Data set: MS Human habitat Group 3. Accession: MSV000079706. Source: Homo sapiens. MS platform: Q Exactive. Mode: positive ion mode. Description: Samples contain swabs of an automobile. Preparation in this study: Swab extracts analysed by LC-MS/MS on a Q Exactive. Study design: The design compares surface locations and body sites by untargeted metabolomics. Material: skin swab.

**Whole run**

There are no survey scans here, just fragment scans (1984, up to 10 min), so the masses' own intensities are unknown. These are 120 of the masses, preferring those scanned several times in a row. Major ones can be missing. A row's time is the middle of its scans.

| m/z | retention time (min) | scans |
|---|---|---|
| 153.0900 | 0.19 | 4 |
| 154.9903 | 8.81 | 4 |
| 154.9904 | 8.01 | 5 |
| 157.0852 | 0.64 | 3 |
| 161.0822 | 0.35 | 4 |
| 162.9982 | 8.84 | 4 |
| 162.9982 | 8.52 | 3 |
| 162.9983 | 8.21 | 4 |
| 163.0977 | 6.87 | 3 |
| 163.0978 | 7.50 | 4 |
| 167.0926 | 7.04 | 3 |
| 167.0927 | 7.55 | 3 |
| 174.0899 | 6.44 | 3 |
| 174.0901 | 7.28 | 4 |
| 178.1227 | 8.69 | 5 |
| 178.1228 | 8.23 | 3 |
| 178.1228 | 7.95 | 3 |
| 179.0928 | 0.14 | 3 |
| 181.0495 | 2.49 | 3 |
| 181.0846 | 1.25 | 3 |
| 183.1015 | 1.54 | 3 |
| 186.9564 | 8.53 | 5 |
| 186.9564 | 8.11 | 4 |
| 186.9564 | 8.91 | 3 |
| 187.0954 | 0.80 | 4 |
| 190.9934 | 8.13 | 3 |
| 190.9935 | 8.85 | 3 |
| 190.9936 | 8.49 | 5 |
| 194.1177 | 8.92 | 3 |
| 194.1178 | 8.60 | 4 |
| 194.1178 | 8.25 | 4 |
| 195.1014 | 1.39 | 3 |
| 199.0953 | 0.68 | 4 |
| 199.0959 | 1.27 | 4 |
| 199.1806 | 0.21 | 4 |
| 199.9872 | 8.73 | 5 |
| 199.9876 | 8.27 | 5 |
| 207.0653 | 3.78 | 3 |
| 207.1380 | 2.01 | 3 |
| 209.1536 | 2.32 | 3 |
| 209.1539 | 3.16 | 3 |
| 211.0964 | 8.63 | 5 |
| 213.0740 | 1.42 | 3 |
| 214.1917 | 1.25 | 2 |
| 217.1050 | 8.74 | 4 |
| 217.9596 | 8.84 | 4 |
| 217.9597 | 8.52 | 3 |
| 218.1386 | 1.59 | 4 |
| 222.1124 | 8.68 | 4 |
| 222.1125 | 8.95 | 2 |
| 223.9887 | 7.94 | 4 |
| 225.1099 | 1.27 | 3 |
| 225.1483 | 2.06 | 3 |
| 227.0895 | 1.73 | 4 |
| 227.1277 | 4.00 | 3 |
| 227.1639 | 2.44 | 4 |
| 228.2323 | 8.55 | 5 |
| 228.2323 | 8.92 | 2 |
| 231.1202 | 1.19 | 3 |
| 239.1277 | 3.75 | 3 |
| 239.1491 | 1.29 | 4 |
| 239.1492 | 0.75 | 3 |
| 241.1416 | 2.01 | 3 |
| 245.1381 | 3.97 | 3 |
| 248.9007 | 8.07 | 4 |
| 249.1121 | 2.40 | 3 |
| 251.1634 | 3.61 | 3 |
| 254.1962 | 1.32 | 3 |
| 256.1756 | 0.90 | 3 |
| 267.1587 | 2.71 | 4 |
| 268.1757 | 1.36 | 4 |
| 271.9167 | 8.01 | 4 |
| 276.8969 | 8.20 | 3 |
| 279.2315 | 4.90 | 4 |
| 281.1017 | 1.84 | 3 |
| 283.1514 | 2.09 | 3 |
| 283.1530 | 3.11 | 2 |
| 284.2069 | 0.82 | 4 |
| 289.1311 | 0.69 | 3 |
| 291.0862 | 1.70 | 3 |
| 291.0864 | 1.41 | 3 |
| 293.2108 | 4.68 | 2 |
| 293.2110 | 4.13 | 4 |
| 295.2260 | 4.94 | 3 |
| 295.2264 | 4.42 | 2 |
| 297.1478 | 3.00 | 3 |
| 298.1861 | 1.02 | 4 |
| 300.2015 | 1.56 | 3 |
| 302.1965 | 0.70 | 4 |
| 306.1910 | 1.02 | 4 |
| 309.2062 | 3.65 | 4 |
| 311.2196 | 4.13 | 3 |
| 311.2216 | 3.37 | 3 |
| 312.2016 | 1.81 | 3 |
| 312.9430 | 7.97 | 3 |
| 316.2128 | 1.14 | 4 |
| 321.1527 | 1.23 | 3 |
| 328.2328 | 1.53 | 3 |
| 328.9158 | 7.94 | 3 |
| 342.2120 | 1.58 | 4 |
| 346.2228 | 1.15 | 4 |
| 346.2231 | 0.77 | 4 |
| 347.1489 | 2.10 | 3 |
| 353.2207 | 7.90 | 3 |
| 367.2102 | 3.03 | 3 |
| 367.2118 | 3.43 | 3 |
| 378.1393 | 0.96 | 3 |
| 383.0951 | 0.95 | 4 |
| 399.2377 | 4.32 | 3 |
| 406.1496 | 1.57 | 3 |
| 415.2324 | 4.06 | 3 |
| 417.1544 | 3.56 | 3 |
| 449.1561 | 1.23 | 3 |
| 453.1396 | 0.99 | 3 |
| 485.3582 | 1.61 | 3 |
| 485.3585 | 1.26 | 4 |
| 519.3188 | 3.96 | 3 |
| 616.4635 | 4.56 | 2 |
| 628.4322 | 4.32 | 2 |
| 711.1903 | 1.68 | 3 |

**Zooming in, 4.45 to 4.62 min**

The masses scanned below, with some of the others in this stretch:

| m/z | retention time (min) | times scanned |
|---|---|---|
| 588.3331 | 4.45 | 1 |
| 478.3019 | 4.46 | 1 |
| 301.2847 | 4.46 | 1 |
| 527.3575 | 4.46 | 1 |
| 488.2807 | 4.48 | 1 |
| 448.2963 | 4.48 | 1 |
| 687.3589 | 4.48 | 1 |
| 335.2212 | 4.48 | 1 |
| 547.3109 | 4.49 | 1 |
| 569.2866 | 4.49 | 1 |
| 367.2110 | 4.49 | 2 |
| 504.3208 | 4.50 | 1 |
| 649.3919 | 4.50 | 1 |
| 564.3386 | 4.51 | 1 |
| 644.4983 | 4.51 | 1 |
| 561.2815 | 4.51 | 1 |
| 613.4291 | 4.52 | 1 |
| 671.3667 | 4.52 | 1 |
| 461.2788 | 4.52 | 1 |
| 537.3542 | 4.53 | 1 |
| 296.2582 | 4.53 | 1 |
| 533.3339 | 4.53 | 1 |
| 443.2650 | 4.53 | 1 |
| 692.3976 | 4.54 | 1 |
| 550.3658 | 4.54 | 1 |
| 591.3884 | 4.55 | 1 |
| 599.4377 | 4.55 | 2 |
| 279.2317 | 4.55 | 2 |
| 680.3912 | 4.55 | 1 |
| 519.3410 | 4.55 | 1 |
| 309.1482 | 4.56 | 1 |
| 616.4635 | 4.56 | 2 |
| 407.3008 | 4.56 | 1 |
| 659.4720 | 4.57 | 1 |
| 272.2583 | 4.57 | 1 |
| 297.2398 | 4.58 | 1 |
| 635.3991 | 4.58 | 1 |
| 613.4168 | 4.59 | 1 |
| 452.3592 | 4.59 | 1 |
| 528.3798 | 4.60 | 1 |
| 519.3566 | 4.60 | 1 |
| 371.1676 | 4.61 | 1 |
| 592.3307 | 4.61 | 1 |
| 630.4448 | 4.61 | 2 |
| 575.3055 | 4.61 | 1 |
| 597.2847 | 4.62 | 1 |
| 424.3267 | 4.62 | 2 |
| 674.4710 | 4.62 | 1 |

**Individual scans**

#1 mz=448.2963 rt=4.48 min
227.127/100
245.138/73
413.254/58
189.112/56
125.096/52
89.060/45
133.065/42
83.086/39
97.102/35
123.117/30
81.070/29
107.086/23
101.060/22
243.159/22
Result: Small ions: 123.117 C9H15+, 107.086 C8H11+, 101.060 C5H9O2+, 97.102 C7H13+, 89.060 C4H9O2+, 83.086 C6H11+, 81.070 C6H9+.

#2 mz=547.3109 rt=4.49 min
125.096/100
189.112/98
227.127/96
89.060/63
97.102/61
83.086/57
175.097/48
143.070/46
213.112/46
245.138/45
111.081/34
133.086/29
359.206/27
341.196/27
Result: Tentative composition C27H47O11+.
Annotated peaks:
83.086: C6H11+
89.060: C4H9O2+
97.102: C7H13+
111.081: C7H11O+
143.070: C7H11O3+
175.097: C8H15O4+
189.112: C9H17O4+
213.112: C11H17O4+
227.127: C12H19O4+
245.138: C12H21O5+
341.196: C18H29O6+
359.206: C18H31O7+

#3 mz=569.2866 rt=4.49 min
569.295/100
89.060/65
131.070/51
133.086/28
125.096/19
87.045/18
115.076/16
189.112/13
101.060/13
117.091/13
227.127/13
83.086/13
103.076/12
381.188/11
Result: Small ions: 117.091 C6H13O2+, 115.076 C6H11O2+, 103.076 C5H11O2+, 101.060 C5H9O2+, 89.060 C4H9O2+, 87.045 C4H7O2+, 83.086 C6H11+. Formula candidates: C31H41N2O8+ 0.11.

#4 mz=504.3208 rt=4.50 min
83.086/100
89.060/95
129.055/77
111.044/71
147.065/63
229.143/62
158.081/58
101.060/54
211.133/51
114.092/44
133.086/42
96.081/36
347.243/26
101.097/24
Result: Small ions: 129.055 C6H9O3+, 114.092 C6H12NO+, 111.044 C6H7O2+, 101.097 C6H13O+, 101.060 C5H9O2+, 96.081 C6H10N+, 89.060 C4H9O2+, 83.086 C6H11+.

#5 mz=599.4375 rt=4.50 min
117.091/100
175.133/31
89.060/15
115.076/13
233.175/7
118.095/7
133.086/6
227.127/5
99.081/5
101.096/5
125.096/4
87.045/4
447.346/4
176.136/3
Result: Tentatively PPG (10), CC(O)COC(C)COC(C)COC(C)COC(C)COC(C)COC(C)COC(C)COC(C)COC(C)CO or a related isomer (C30H62O11, [M+H]+).
Structure candidates for C30H62O11 [M+H]+, most likely first:
PPG (10), CC(O)COC(C)COC(C)COC(C)COC(C)COC(C)COC(C)COC(C)COC(C)COC(C)CO (29%)
none of these (71%)
Annotated peaks:
87.045: C4H7O2+
89.060: C4H9O2+
99.081: C6H11O+
101.096: C6H13O+
115.076: C6H11O2+
117.091: C6H13O2+
175.133: C9H19O3+
227.127: C12H19O4+
233.175: C12H25O4+

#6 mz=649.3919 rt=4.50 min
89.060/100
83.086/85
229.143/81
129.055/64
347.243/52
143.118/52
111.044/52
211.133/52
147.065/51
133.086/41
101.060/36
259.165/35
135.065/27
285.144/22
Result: Small ions: 129.055 C6H9O3+, 111.044 C6H7O2+, 101.060 C5H9O2+, 89.060 C4H9O2+, 83.086 C6H11+. Formula candidates: C31H57N2O12+ 0.18.

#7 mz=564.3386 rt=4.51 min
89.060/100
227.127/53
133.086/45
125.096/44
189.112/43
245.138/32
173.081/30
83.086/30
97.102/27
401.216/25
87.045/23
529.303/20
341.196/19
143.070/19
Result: Tentative composition C27H50NO11+.
Annotated peaks:
83.086: C6H11+
87.045: C4H7O2+
89.060: C4H9O2+
97.102: C7H13+
143.070: C7H11O3+
173.081: C8H13O4+
189.112: C9H17O4+
227.127: C12H19O4+
245.138: C12H21O5+
341.196: C18H29O6+
401.216: C20H33O8+
529.303: C27H45O10+ loss of H2O + NH3

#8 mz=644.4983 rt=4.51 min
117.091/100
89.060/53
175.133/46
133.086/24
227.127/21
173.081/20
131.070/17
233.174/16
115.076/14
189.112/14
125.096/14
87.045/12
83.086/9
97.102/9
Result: Small ions: 117.091 C6H13O2+, 115.076 C6H11O2+, 97.102 C7H13+, 89.060 C4H9O2+, 87.045 C4H7O2+, 83.086 C6H11+.

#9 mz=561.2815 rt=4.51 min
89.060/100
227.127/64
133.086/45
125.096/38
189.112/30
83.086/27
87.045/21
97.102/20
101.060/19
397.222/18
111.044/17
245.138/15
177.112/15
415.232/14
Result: Small ions: 111.044 C6H7O2+, 101.060 C5H9O2+, 97.102 C7H13+, 89.060 C4H9O2+, 87.045 C4H7O2+, 83.086 C6H11+. Formula candidates: C27H46O10P+ 0.41; C29H41N2O9+ 0.11.

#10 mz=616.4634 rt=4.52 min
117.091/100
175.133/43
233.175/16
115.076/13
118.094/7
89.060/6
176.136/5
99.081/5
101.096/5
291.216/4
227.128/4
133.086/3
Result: Elutes with scan 5, and the two masses fit one molecule, C30H62O11, as [M+H]+ there and [M+NH4]+ here. [M+NH4]+ of C30H62O11: PPG (10), CC(O)COC(C)COC(C)COC(C)COC(C)COC(C)COC(C)COC(C)COC(C)COC(C)CO, or an isomer much like it.
Structure candidates for C30H62O11 [M+NH4]+, most likely first:
PPG (10), CC(O)COC(C)COC(C)COC(C)COC(C)COC(C)COC(C)COC(C)COC(C)COC(C)CO (47%)
CC(O)COC(C)COC(C)COC(C)COC(C)COCC(C)OCC(C)OCC(C)OCC(C)OCC(C)O (10%)
none of these (43%)
Annotated peaks:
89.060: C4H9O2+
99.081: C6H11O+
101.096: C6H13O+
115.076: C6H11O2+
117.091: C6H13O2+
175.133: C9H19O3+
233.175: C12H25O4+

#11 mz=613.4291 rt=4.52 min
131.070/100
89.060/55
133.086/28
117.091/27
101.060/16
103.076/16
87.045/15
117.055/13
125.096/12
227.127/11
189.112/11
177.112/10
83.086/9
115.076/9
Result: Small ions: 117.091 C6H13O2+, 117.055 C5H9O3+, 115.076 C6H11O2+, 103.076 C5H11O2+, 101.060 C5H9O2+, 89.060 C4H9O2+, 87.045 C4H7O2+, 83.086 C6H11+. Formula candidates: C34H61O9+ 0.30.

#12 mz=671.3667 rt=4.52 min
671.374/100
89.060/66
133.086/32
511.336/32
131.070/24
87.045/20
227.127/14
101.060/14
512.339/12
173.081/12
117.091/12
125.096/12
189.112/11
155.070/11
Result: Small ions: 117.091 C6H13O2+, 101.060 C5H9O2+, 89.060 C4H9O2+, 87.045 C4H7O2+.

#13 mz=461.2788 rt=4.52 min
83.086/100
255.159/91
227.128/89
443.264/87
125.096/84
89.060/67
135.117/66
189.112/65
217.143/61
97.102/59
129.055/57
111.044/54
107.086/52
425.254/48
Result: Small ions: 135.117 C10H15+, 111.044 C6H7O2+, 107.086 C8H11+, 97.102 C7H13+, 89.060 C4H9O2+, 83.086 C6H11+. Formula candidates: C21H41N4O5S+ 0.14.

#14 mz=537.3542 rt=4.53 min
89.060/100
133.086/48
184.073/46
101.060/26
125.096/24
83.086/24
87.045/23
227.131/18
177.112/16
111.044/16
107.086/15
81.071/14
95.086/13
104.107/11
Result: Small ions: 111.044 C6H7O2+, 107.086 C8H11+, 104.107 C5H14NO+, 101.060 C5H9O2+, 95.086 C7H11+, 89.060 C4H9O2+, 87.045 C4H7O2+, 83.086 C6H11+, 81.071 C6H9+. Formula candidates: C29H49N2O7+ 0.25.

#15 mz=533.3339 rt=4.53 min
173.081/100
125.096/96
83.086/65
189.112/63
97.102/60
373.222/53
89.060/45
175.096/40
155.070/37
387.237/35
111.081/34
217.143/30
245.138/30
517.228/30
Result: Tentative composition C27H49O10+.
Annotated peaks:
83.086: C6H11+
89.060: C4H9O2+
97.102: C7H13+
111.081: C7H11O+
155.070: C8H11O3+
173.081: C8H13O4+
175.096: C8H15O4+
189.112: C9H17O4+
217.143: C11H21O4+
245.138: C12H21O5+
373.222: C19H33O7+
387.237: C20H35O7+

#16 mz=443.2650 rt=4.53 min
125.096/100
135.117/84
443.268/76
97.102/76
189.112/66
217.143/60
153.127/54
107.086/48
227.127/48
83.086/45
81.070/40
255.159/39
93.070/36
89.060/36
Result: Formula candidates: C23H39O8+ 0.70. Assuming C23H39O8+: assigned ions: 255.159 C14H23O4+, 227.127 C12H19O4+, 217.143 C11H21O4+, 189.112 C9H17O4+, 153.127 C10H17O+, 135.117 C10H15+, 107.086 C8H11+, 97.102 C7H13+, 93.070 C7H9+, 89.060 C4H9O2+, 83.086 C6H11+, 81.070 C6H9+.

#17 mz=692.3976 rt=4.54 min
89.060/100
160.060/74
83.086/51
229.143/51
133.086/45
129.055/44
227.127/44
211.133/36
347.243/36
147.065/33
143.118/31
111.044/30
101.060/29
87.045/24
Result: Small ions: 129.055 C6H9O3+, 111.044 C6H7O2+, 101.060 C5H9O2+, 89.060 C4H9O2+, 87.045 C4H7O2+, 83.086 C6H11+.

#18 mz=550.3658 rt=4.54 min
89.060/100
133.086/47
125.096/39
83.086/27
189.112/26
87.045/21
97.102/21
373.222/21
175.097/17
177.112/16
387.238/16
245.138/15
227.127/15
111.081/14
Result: Small ions: 111.081 C7H11O+, 97.102 C7H13+, 89.060 C4H9O2+, 87.045 C4H7O2+, 83.086 C6H11+.

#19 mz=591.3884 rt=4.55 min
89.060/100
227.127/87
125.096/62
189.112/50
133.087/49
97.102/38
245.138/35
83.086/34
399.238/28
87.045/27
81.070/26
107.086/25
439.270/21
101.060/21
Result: Formula candidates: C34H55O8+ 0.73. If right, neutral C34H54O8, [M+H]+. Assuming C34H55O8+: fragments: 439.270 C24H39O7+, 399.238 C21H35O7+, 245.138 C12H21O5+, 227.127 C12H19O4+, 189.112 C9H17O4+, 107.086 C8H11+, 101.060 C5H9O2+, 97.102 C7H13+, 87.045 C4H7O2+, 83.086 C6H11+, 81.070 C6H9+.

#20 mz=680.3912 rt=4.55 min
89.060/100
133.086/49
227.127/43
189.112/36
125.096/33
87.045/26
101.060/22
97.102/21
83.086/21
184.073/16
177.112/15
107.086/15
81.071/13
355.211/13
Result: Small ions: 107.086 C8H11+, 101.060 C5H9O2+, 97.102 C7H13+, 89.060 C4H9O2+, 87.045 C4H7O2+, 83.086 C6H11+, 81.071 C6H9+. Formula candidates: C36H59NO9P+ 0.45.

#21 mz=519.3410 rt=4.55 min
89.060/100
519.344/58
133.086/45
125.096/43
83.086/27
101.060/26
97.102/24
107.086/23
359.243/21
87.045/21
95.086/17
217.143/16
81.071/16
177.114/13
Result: Small ions: 107.086 C8H11+, 101.060 C5H9O2+, 97.102 C7H13+, 95.086 C7H11+, 89.060 C4H9O2+, 87.045 C4H7O2+, 83.086 C6H11+, 81.071 C6H9+. Formula candidates: C29H47N2O6+ 0.10.

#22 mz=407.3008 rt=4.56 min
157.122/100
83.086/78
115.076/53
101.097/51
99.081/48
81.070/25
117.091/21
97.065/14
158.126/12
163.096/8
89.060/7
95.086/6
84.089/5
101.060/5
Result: Tentative composition C21H43O7+. Another ion of the same compound would help confirm this.
Annotated peaks:
81.070: C6H9+
83.086: C6H11+
89.060: C4H9O2+
95.086: C7H11+
97.065: C6H9O+
99.081: C6H11O+
101.060: C5H9O2+
101.097: C6H13O+
115.076: C6H11O2+
117.091: C6H13O2+
157.122: C9H17O2+
163.096: C7H15O4+

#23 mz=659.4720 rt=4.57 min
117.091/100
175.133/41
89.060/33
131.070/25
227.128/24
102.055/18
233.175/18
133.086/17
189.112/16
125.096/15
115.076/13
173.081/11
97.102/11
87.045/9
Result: Small ions: 131.070 C6H11O3+, 117.091 C6H13O2+, 115.076 C6H11O2+, 102.055 C4H8NO2+, 97.102 C7H13+, 89.060 C4H9O2+, 87.045 C4H7O2+.

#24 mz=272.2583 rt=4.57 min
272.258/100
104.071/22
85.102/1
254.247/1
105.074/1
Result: Likely 2-(Dodecyldimethylammonio)acetate, CCCCCCCCCCCC[N+](C)(C)CC(=O)[O-] or a close isomer (C16H33NO2, [M+H]+). Likely class: Carboxylic acids and derivatives.
Annotated peaks:
85.102: C6H13+
104.071: C4H10NO2+
254.247: C16H32NO+ loss of H2O
272.258: precursor

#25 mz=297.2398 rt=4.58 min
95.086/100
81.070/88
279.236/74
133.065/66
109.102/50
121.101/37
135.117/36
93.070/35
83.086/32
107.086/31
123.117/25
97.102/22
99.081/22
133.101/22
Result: Small ions: 97.102 C7H13+, 95.086 C7H11+, 93.070 C7H9+, 83.086 C6H11+, 81.070 C6H9+.

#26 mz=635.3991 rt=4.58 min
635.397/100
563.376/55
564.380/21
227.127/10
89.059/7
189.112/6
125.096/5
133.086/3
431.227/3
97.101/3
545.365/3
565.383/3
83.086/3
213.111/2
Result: Likely formula C30H60O12 ([M+Na]+, ion C30H60NaO12+). Another ion of the same compound would help confirm this.
Annotated peaks:
83.086: C6H11+
89.059: C4H9O2+
97.101: C7H13+
189.112: C9H17O4+
213.111: C9H18NaO4+
227.127: C12H19O4+
431.227: C19H36NaO9+
545.365: C27H54NaO9+ loss of C3H6O3
635.397: precursor

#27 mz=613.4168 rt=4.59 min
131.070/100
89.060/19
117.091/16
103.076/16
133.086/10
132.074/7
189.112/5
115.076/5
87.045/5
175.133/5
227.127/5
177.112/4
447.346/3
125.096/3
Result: Comes out with scan 26, and together they fit one molecule, C30H60O12, as [M+Na]+ there and [M+H]+ here. The ion is then C30H61O12+.
Annotated peaks:
87.045: C4H7O2+
89.060: C4H9O2+
103.076: C5H11O2+
115.076: C6H11O2+
117.091: C6H13O2+
131.070: C6H11O3+
175.133: C9H19O3+
189.112: C9H17O4+
227.127: C12H19O4+

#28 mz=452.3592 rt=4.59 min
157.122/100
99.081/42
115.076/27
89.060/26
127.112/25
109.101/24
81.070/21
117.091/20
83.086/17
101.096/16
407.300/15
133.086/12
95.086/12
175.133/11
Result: Tentative composition C23H50NO7+.
Annotated peaks:
81.070: C6H9+
83.086: C6H11+
89.060: C4H9O2+
95.086: C7H11+
99.081: C6H11O+
101.096: C6H13O+
109.101: C8H13+
115.076: C6H11O2+
117.091: C6H13O2+
127.112: C8H15O+
157.122: C9H17O2+
175.133: C9H19O3+
407.300: C21H43O7+ loss of C2H7N

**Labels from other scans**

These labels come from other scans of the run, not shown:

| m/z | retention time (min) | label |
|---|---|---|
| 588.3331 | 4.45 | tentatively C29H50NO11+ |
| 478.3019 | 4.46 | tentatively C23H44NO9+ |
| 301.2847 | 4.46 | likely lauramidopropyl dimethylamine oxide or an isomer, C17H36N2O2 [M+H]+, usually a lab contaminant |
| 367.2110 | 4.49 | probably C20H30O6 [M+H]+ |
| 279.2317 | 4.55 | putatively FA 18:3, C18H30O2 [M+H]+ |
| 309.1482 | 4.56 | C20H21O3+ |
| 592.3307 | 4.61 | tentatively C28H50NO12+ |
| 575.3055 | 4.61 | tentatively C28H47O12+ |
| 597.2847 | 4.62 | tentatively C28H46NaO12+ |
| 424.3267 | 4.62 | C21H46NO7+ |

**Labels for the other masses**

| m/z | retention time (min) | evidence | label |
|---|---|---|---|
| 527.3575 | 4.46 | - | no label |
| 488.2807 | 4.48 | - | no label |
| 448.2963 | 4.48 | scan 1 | no label |
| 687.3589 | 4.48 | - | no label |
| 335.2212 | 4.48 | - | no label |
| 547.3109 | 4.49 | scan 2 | tentatively C27H47O11+ |
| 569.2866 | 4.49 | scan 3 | no label |
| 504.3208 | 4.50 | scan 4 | no label |
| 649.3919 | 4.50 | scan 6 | no label |
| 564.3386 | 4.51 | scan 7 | tentatively C27H50NO11+ |
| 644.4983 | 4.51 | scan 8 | no label |
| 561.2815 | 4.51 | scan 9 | no label |
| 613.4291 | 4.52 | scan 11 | no label |
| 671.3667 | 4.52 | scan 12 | no label |
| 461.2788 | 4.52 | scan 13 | no label |
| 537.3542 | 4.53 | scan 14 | no label |
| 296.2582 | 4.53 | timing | probably [M+NH4]+ of the molecule that gives 279.2317 (putatively FA 18:3) |
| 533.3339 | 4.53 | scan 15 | tentatively C27H49O10+ |
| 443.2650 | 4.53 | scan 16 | no label |
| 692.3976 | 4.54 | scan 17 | no label |
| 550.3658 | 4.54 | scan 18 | no label |
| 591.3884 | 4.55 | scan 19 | no label |
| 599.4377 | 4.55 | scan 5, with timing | probably [M+H]+ of the molecule that gives 616.4635 (PPG (10) or an isomer), usually a lab contaminant |
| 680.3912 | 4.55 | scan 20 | no label |
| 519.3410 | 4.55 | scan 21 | no label |
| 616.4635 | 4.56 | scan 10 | PPG (10) or an isomer, C30H62O11 [M+NH4]+, usually a lab contaminant |
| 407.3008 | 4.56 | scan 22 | tentatively C21H43O7+ |
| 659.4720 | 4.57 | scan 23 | no label |
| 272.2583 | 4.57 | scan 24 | likely 2-(Dodecyldimethylammonio)acetate or an isomer, C16H33NO2 [M+H]+, usually a lab contaminant |
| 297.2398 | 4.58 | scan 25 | no label |
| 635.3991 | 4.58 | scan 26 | probably C30H60O12 [M+Na]+ |
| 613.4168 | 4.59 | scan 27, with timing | probably [M+H]+ of the molecule that gives 635.3991 (C30H60O12) |
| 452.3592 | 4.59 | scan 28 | tentatively C23H50NO7+ |
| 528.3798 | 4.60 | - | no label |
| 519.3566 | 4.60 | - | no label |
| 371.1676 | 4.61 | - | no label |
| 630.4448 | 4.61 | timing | probably [M+NH4]+ of the molecule that gives 635.3991 (C30H60O12) |
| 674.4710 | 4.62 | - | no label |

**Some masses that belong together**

- At 4.55 min, 2 masses probably come from one molecule, putatively FA 18:3 (C18H30O2): 279.2317 [M+H]+ and 296.2582 [M+NH4]+.
- At 4.56 min, 2 masses probably come from one molecule, PPG (10) or an isomer (C30H62O11), usually a lab contaminant: 616.4635 [M+NH4]+ and 599.4377 [M+H]+.
- At 4.58 min, 3 masses probably come from one molecule, C30H60O12: 635.3991 [M+Na]+, 613.4168 [M+H]+ and 630.4448 [M+NH4]+.